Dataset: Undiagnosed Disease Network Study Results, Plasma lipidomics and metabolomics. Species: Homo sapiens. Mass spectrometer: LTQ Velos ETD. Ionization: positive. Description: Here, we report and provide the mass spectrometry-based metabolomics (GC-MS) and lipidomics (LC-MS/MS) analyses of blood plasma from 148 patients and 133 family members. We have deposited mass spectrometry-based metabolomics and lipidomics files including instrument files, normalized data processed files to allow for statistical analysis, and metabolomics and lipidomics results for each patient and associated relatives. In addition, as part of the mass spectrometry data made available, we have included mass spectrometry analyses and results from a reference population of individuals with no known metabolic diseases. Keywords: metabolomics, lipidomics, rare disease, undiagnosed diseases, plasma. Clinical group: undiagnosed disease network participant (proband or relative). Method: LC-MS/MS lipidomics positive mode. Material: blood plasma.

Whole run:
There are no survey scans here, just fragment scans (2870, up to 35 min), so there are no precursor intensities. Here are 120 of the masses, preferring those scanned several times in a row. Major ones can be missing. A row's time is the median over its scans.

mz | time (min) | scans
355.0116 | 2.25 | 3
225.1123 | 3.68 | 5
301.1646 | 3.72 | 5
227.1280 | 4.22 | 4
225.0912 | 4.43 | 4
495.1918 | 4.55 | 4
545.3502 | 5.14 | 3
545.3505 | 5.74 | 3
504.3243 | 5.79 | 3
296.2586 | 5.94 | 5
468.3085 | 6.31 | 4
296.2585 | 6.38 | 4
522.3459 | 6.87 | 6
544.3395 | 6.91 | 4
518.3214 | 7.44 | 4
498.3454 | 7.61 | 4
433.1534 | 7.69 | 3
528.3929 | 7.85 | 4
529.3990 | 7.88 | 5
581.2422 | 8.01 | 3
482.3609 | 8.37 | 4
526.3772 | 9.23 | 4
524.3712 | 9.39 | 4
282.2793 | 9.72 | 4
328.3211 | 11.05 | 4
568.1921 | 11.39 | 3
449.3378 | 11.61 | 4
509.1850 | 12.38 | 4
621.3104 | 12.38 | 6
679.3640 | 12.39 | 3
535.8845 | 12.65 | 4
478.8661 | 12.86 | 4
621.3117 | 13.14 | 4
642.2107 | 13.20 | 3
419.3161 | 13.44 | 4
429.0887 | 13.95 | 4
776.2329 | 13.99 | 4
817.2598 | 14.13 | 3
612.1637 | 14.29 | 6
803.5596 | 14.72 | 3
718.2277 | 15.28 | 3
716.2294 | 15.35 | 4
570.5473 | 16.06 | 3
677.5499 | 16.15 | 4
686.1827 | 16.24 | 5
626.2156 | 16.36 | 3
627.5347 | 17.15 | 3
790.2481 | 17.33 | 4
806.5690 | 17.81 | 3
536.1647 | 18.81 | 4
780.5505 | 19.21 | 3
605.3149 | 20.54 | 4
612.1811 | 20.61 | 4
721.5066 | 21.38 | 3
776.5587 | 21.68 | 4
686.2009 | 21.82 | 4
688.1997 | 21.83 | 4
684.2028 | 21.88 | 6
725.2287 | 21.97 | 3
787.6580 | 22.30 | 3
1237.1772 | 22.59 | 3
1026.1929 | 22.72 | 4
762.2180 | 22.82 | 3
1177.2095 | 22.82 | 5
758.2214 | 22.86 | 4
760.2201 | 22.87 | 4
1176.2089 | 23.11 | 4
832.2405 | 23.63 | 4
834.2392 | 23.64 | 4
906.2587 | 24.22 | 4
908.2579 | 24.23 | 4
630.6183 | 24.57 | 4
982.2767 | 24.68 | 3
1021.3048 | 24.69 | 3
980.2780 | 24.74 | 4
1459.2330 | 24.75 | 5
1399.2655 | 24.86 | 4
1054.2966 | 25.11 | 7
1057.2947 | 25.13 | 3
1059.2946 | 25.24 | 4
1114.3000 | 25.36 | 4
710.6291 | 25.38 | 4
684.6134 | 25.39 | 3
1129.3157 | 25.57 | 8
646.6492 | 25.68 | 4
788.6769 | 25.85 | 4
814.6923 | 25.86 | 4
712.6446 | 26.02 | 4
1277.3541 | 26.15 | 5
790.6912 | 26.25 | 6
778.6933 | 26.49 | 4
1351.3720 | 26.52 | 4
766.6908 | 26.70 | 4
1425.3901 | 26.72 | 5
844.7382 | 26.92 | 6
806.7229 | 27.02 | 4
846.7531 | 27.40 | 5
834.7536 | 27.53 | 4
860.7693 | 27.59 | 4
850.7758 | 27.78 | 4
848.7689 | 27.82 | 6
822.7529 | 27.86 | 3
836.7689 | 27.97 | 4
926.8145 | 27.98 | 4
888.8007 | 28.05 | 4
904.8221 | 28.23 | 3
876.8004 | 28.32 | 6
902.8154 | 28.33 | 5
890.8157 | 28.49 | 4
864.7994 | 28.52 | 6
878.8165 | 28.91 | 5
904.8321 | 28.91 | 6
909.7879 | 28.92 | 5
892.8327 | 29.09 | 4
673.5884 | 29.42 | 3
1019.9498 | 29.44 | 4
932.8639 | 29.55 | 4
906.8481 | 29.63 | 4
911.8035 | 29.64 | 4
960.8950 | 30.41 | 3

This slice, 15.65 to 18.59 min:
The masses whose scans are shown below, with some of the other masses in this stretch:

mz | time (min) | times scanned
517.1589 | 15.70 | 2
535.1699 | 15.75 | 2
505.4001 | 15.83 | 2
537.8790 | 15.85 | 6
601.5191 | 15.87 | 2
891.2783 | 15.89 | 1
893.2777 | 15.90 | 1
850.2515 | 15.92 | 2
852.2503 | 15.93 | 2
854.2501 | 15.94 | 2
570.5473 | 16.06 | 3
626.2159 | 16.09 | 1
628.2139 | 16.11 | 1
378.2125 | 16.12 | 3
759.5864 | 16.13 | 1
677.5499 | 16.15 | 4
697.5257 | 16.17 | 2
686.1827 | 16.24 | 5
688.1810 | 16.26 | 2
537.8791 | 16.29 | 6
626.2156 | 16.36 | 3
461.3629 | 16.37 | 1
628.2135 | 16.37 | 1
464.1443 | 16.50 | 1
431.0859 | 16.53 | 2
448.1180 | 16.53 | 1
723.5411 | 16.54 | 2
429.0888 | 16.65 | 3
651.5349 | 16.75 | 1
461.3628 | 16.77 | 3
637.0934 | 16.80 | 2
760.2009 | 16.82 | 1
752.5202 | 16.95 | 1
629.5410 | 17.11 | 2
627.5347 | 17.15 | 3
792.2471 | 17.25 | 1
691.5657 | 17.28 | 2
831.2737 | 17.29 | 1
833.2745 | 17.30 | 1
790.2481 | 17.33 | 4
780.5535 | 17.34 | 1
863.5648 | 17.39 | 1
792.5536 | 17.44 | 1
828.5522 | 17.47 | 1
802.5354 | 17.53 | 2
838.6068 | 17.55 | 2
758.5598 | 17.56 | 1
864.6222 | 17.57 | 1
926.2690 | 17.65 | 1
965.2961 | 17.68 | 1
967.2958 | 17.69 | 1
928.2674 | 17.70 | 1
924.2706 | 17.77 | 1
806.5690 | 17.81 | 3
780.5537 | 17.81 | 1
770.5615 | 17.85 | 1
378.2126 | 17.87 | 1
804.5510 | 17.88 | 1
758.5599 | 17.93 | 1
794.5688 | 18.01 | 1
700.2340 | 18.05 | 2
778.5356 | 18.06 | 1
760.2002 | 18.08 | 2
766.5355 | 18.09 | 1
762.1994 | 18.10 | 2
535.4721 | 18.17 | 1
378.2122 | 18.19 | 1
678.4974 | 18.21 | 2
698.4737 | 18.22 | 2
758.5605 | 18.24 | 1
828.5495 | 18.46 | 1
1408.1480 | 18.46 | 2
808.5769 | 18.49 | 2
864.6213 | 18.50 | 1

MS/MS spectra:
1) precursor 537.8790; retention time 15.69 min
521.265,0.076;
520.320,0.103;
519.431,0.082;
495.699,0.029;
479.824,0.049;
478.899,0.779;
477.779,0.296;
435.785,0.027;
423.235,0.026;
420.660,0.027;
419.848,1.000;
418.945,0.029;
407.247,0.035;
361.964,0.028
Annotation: Reads as inorganic or metal-containing ion. This scan alone may not settle the call.

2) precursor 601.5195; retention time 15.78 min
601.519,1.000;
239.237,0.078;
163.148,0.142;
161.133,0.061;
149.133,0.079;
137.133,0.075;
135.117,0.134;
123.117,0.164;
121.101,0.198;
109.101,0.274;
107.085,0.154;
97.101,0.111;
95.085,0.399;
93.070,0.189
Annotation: C39H69O4+; most likely C39H70O5 as [M+H-H2O]+. No structure assigned.
Annotated peaks:
- 93.070: C7H9+
- 95.085: C7H11+
- 97.101: C7H13+
- 107.085: C8H11+
- 109.101: C8H13+
- 121.101: C9H13+
- 123.117: C9H15+
- 135.117: C10H15+
- 137.133: C10H17+
- 149.133: C11H17+
- 161.133: C12H17+
- 163.148: C12H19+
- 239.237: C16H31O+
- 601.519: C39H69O4+ precursor

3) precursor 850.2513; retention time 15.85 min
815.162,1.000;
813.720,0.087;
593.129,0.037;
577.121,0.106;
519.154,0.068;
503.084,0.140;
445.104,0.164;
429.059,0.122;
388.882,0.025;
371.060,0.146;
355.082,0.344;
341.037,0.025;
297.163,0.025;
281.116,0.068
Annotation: Reads as siloxane background ion. This scan alone may not settle the call.

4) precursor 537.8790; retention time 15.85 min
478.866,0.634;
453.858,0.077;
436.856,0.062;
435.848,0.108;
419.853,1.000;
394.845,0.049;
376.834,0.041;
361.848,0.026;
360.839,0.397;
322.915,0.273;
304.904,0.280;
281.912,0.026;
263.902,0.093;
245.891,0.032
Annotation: Reads as inorganic or metal-containing ion.

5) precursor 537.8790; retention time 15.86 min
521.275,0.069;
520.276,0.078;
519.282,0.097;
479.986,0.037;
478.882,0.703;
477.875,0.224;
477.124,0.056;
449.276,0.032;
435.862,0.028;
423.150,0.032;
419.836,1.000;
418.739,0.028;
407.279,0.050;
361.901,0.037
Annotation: Reads as inorganic or metal-containing ion.

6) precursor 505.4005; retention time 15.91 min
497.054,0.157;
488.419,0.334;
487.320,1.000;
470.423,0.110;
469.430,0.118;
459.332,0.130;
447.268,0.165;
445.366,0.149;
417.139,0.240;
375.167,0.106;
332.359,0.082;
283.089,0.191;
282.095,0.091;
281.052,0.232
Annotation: Tentative composition C30H53N2O4+. This scan alone may not settle the call.

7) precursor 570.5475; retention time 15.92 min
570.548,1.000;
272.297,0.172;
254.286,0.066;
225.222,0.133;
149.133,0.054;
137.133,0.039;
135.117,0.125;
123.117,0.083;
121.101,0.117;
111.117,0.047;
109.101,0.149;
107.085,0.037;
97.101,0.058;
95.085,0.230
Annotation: Small ions: 149.133 C11H17+, 137.133 C10H17+, 135.117 C10H15+, 123.117 C9H15+, 121.101 C9H13+, 111.117 C8H15+, 109.101 C8H13+, 107.085 C8H11+, 97.101 C7H13+, 95.085 C7H11+.

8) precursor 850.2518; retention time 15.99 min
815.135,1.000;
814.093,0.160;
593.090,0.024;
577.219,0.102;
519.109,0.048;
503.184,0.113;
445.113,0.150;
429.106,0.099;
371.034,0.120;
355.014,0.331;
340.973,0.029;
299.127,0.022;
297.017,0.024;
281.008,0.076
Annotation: Reads as siloxane background ion. This scan alone may not settle the call.

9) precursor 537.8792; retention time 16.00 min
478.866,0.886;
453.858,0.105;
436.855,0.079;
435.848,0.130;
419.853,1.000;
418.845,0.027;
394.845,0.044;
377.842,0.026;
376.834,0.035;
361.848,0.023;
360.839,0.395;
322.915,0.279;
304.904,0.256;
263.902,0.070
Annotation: Reads as inorganic or metal-containing ion.

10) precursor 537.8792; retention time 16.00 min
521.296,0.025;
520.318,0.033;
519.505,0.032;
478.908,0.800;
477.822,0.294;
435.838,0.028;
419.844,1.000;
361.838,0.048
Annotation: Reads as inorganic or metal-containing ion.

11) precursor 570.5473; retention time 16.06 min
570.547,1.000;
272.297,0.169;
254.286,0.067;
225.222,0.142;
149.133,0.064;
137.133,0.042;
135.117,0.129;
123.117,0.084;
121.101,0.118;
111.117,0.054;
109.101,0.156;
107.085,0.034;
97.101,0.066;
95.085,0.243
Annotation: Small ions: 149.133 C11H17+, 137.133 C10H17+, 135.117 C10H15+, 123.117 C9H15+, 121.101 C9H13+, 111.117 C8H15+, 109.101 C8H13+, 107.085 C8H11+, 97.101 C7H13+, 95.085 C7H11+.

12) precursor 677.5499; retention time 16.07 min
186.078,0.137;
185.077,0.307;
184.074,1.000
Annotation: Tentative composition C37H76N2O6P+. The selected precursor is its M+2 isotope peak.

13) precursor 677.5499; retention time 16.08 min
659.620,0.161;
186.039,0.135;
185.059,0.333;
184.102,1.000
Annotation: Reads as inorganic or metal-containing ion. This scan alone may not settle the call.

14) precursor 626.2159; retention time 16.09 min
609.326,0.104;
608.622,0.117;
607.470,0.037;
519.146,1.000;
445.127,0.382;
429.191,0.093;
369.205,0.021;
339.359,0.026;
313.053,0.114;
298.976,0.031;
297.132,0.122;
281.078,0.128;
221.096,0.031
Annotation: Reads as siloxane background ion. This scan alone may not settle the call.

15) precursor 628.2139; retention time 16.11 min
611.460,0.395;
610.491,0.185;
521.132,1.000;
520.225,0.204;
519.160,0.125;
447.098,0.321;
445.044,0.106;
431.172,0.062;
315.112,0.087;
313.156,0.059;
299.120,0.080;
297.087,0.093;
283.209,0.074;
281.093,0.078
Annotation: Reads as siloxane background ion. This scan alone may not settle the call.

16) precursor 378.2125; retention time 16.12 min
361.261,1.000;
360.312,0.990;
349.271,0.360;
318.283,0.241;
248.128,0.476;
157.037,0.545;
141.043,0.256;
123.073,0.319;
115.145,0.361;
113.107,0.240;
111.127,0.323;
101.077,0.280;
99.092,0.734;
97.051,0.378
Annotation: Tentative composition C17H32NO8+. This scan alone may not settle the call.

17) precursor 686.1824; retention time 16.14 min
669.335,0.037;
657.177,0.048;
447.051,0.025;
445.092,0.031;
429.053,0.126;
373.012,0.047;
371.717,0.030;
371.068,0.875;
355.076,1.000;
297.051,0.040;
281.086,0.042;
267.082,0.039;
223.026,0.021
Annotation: Reads as siloxane background ion. This scan alone may not settle the call.

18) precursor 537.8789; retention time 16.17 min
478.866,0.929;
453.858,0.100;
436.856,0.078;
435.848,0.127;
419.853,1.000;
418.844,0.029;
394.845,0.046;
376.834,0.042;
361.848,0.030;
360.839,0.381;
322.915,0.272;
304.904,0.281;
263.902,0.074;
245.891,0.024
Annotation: Reads as inorganic or metal-containing ion.

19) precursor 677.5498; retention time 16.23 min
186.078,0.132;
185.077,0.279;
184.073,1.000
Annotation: Tentative composition C37H76N2O6P+. The selected precursor is its M+2 isotope peak.

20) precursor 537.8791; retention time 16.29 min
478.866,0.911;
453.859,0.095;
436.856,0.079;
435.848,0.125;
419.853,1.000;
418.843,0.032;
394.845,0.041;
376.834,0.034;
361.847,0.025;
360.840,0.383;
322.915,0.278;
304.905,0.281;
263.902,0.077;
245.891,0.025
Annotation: Reads as inorganic or metal-containing ion.

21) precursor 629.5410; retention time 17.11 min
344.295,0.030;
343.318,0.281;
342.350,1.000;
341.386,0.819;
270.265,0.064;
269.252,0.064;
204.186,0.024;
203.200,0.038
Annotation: Tentative composition C41H71O4+. The selected precursor is its M+2 isotope peak.

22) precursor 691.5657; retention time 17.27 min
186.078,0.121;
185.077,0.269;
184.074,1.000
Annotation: Reads as inorganic or metal-containing ion. This scan alone may not settle the call.

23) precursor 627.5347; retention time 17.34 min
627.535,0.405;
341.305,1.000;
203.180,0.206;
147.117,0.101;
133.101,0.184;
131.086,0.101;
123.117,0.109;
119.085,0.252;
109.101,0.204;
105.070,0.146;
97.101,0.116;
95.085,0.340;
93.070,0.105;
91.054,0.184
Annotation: Tentative composition C41H71O4+.
Annotated peaks:
- 91.054: C7H7+
- 93.070: C7H9+
- 95.085: C7H11+
- 97.101: C7H13+
- 105.070: C8H9+
- 109.101: C8H13+
- 119.085: C9H11+
- 123.117: C9H15+
- 131.086: C10H11+
- 133.101: C10H13+
- 147.117: C11H15+
- 203.180: C15H23+
- 341.305: C21H41O3+
- 627.535: C41H71O4+ precursor

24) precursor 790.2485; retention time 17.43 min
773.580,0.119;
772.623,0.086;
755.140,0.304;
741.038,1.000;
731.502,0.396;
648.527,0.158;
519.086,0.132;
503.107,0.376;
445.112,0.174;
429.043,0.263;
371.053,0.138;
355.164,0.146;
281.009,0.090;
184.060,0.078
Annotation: Reads as siloxane background ion. This scan alone may not settle the call.

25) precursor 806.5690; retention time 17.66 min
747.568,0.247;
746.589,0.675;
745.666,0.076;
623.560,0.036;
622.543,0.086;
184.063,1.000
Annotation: Tentative composition C46H81NO8P+.

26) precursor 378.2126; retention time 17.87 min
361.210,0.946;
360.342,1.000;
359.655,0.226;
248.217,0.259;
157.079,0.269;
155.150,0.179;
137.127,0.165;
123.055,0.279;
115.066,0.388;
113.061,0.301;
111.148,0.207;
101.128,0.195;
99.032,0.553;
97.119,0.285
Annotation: Tentative composition C17H32NO8+. This scan alone may not settle the call.

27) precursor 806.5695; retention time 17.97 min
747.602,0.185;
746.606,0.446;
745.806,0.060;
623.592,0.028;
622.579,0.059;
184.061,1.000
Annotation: C46H81NO8P+; most likely C46H80NO8P as [M+H]+. No structure assigned. This scan alone may not settle the call.
Annotated peaks:
- 184.061: C8H10NO4+
- 622.579: C39H76NO4+

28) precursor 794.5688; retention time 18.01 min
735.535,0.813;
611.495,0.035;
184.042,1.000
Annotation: Tentative composition C45H81NO8P+. This scan alone may not settle the call.

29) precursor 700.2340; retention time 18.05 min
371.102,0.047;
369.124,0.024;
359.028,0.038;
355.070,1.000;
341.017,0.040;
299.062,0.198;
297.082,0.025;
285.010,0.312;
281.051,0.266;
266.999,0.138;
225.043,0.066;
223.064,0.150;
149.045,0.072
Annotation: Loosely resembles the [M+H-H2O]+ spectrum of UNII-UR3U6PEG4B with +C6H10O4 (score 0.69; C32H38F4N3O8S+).

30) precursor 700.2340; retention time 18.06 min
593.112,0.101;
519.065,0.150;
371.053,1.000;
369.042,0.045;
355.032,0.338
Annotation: Reads as siloxane background ion. This scan alone may not settle the call.

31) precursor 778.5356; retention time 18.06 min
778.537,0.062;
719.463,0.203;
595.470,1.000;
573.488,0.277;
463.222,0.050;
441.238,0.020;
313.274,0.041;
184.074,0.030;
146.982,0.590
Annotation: Tentative composition C42H78NNaO8P+. Class: Glycerophospholipids.
Annotated peaks:
- 146.982: C2H5NaO4P+
- 313.274: C19H37O3+
- 463.222: C23H37NaO6P+
- 719.463: C39H69NaO8P+
- 778.537: C42H78NNaO8P+ precursor

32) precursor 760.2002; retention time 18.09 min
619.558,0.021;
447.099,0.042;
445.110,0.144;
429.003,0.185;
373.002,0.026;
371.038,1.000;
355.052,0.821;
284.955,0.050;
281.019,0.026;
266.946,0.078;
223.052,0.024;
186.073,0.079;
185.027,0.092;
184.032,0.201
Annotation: Reads as siloxane background ion. This scan alone may not settle the call.

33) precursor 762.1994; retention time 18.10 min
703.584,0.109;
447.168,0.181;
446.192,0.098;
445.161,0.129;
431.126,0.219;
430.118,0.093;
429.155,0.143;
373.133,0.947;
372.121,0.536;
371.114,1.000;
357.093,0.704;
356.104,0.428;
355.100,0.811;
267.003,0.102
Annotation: Reads as siloxane background ion. This scan alone may not settle the call.

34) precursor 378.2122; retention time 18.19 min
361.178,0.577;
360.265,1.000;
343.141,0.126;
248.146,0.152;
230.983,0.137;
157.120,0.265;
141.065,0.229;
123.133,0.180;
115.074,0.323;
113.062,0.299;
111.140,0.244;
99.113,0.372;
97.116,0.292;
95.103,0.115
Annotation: Small ions: 141.065 C6H9N2O2+.

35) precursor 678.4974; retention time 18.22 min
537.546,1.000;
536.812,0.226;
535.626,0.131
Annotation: Reads as inorganic or metal-containing ion. This scan alone may not settle the call.

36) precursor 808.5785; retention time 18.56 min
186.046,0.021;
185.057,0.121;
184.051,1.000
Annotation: Tentative composition C46H81NO8P+. The selected precursor is its M+2 isotope peak.

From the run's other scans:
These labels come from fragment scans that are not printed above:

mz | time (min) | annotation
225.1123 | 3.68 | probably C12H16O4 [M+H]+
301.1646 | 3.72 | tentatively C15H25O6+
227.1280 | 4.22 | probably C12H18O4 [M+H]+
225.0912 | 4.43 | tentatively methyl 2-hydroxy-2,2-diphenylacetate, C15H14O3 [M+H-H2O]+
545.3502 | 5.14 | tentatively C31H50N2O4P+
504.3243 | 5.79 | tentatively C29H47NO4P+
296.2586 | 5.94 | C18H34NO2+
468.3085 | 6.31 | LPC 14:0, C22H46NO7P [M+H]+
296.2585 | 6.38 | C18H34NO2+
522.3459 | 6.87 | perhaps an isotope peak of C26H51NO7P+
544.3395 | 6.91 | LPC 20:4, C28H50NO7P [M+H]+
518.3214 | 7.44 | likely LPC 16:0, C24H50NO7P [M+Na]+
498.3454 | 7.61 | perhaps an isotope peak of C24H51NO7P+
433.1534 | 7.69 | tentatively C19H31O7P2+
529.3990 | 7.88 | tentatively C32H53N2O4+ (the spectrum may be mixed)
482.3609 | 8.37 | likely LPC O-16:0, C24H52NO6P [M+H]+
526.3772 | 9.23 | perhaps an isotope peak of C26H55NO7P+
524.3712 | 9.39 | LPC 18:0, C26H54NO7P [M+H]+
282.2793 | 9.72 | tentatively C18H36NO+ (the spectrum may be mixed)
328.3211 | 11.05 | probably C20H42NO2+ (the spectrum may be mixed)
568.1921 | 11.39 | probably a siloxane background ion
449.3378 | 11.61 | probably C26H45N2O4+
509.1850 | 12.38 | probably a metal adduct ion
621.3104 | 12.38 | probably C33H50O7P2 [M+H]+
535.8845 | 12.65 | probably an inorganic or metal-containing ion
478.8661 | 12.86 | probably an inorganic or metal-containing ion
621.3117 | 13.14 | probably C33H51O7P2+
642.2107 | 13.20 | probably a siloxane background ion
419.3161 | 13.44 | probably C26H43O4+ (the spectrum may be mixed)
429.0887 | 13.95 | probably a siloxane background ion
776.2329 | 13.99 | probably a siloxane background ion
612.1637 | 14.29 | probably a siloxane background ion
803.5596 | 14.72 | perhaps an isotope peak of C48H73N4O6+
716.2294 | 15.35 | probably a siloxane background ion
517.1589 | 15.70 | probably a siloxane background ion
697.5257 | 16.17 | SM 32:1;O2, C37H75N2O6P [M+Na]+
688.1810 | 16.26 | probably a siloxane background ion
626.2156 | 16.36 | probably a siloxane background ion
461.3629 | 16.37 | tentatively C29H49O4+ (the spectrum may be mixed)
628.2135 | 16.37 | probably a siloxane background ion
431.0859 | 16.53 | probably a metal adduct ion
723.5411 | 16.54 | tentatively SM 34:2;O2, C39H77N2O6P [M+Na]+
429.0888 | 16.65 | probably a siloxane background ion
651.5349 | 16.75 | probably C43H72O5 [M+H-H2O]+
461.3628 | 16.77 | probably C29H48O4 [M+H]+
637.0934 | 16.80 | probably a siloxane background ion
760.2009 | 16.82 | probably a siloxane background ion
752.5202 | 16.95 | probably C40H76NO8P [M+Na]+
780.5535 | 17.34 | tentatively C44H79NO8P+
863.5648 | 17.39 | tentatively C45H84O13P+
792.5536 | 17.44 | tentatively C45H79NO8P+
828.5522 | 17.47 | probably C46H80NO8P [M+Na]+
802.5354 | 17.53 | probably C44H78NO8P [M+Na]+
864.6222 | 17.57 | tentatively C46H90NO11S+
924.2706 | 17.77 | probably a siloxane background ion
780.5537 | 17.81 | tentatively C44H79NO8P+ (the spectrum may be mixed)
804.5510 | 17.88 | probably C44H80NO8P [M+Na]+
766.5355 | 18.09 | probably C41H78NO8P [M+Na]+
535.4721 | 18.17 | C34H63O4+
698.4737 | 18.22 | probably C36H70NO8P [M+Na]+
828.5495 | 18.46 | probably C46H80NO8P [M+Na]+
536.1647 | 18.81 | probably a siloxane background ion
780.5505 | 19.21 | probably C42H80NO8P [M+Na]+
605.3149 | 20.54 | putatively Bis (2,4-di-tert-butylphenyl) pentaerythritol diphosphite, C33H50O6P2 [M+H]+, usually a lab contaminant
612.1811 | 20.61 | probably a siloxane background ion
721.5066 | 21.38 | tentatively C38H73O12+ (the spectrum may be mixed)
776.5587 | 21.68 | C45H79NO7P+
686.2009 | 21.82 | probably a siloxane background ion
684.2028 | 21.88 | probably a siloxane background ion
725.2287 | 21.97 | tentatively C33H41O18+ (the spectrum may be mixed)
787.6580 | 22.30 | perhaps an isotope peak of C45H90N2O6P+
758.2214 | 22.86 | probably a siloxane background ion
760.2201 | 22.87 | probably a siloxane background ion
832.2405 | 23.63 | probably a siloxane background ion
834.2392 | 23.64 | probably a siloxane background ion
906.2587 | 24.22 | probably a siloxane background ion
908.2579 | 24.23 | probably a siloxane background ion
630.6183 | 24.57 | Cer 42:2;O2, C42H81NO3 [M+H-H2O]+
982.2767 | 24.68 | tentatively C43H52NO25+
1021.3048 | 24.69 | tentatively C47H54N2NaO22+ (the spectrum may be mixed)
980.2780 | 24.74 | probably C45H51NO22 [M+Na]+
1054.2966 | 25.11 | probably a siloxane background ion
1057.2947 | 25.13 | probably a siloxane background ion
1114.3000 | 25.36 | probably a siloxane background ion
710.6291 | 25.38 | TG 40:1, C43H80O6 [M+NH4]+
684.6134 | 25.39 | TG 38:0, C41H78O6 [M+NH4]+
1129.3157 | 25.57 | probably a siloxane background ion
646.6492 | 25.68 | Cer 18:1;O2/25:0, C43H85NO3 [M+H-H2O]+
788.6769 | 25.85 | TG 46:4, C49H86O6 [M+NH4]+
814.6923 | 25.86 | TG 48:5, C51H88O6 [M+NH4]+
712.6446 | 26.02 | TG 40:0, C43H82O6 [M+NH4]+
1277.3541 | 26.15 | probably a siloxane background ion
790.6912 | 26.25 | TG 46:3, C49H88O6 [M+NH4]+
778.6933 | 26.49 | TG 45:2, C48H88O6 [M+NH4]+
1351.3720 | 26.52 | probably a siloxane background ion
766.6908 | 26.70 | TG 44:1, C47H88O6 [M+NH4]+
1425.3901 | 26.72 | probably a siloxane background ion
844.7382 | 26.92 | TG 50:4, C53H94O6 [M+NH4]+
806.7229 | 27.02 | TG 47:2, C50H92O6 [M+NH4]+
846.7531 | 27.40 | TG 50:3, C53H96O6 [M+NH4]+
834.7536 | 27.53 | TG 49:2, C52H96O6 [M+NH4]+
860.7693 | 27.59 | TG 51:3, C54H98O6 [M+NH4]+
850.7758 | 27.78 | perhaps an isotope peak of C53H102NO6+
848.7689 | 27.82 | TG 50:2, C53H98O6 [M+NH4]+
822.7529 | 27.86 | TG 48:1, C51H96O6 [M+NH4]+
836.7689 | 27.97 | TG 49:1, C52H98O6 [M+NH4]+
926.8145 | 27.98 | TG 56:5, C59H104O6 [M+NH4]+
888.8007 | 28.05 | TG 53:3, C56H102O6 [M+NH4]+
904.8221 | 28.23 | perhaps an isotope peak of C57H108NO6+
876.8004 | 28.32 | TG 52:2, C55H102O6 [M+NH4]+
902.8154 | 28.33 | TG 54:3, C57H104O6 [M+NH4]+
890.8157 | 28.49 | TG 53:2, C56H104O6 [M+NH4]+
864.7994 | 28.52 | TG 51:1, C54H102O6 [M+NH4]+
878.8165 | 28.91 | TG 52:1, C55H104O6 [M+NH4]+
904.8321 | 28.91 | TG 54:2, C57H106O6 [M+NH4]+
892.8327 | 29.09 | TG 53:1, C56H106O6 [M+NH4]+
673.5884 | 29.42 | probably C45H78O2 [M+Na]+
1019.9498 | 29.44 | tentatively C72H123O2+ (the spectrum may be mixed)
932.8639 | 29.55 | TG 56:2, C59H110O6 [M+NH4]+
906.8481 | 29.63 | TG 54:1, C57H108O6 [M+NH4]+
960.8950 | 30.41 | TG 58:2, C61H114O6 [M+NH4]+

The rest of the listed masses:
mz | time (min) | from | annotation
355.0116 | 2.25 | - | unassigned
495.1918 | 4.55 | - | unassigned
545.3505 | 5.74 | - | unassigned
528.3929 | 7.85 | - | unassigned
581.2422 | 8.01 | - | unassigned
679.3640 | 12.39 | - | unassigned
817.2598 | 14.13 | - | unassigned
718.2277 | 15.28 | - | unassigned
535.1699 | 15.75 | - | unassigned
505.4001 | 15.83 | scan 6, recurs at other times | tentatively C30H53N2O4+ (perhaps background, or a peak's tail)
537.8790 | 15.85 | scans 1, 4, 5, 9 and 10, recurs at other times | probably an inorganic or metal-containing ion (perhaps background, or a peak's tail)
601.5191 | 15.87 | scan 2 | probably C39H70O5 [M+H-H2O]+
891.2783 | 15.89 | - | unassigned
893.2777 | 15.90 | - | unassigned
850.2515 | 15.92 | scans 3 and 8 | probably a siloxane background ion
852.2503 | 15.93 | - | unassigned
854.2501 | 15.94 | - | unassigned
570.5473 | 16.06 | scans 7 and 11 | unassigned
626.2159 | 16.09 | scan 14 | probably a siloxane background ion
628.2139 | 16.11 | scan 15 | probably a siloxane background ion
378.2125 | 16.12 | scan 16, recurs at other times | tentatively C17H32NO8+ (perhaps background, or a peak's tail)
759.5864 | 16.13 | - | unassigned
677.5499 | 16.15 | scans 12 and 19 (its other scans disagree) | perhaps an isotope peak of C37H76N2O6P+
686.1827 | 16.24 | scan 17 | probably a siloxane background ion
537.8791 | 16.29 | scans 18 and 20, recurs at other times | probably an inorganic or metal-containing ion (perhaps background, or a peak's tail)
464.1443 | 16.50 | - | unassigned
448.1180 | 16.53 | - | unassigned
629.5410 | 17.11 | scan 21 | perhaps an isotope peak of C41H71O4+
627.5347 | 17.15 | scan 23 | tentatively C41H71O4+
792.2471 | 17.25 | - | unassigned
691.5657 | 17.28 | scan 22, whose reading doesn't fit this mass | unassigned
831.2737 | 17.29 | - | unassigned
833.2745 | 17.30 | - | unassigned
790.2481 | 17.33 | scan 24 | probably a siloxane background ion
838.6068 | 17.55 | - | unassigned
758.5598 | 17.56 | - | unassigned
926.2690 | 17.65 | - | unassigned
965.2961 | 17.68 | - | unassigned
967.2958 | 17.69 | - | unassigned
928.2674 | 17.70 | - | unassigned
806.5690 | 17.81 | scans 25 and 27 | probably C46H80NO8P [M+H]+
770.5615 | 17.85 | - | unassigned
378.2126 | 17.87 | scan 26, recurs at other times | tentatively C17H32NO8+ (perhaps background, or a peak's tail)
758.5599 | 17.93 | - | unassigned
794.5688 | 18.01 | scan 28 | tentatively C45H81NO8P+
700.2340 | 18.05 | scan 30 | probably a siloxane background ion
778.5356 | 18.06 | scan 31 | tentatively C42H78NNaO8P+
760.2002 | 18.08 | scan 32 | probably a siloxane background ion
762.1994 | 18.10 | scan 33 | probably a siloxane background ion
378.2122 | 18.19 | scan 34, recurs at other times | unassigned (perhaps background, or a peak's tail)
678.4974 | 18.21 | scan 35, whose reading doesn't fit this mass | unassigned
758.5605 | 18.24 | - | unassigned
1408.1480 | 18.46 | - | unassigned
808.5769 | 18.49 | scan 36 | perhaps an isotope peak of C46H81NO8P+
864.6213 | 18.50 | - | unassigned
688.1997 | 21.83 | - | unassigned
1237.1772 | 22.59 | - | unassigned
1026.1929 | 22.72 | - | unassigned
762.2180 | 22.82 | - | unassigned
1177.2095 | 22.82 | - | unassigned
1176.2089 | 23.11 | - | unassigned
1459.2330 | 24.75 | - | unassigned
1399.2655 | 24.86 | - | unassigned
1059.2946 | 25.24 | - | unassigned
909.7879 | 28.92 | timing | probably [M+Na]+ of the molecule that gives 904.8321 (TG 54:2)
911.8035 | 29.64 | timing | probably [M+Na]+ of the molecule that gives 906.8481 (TG 54:1)

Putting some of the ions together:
- At 28.91 min, 2 masses probably come from one molecule, TG 54:2 (C57H106O6): 904.8321 [M+NH4]+ and 909.7879 [M+Na]+.
- At 29.63 min, 2 masses probably come from one molecule, TG 54:1 (C57H108O6): 906.8481 [M+NH4]+ and 911.8035 [M+Na]+.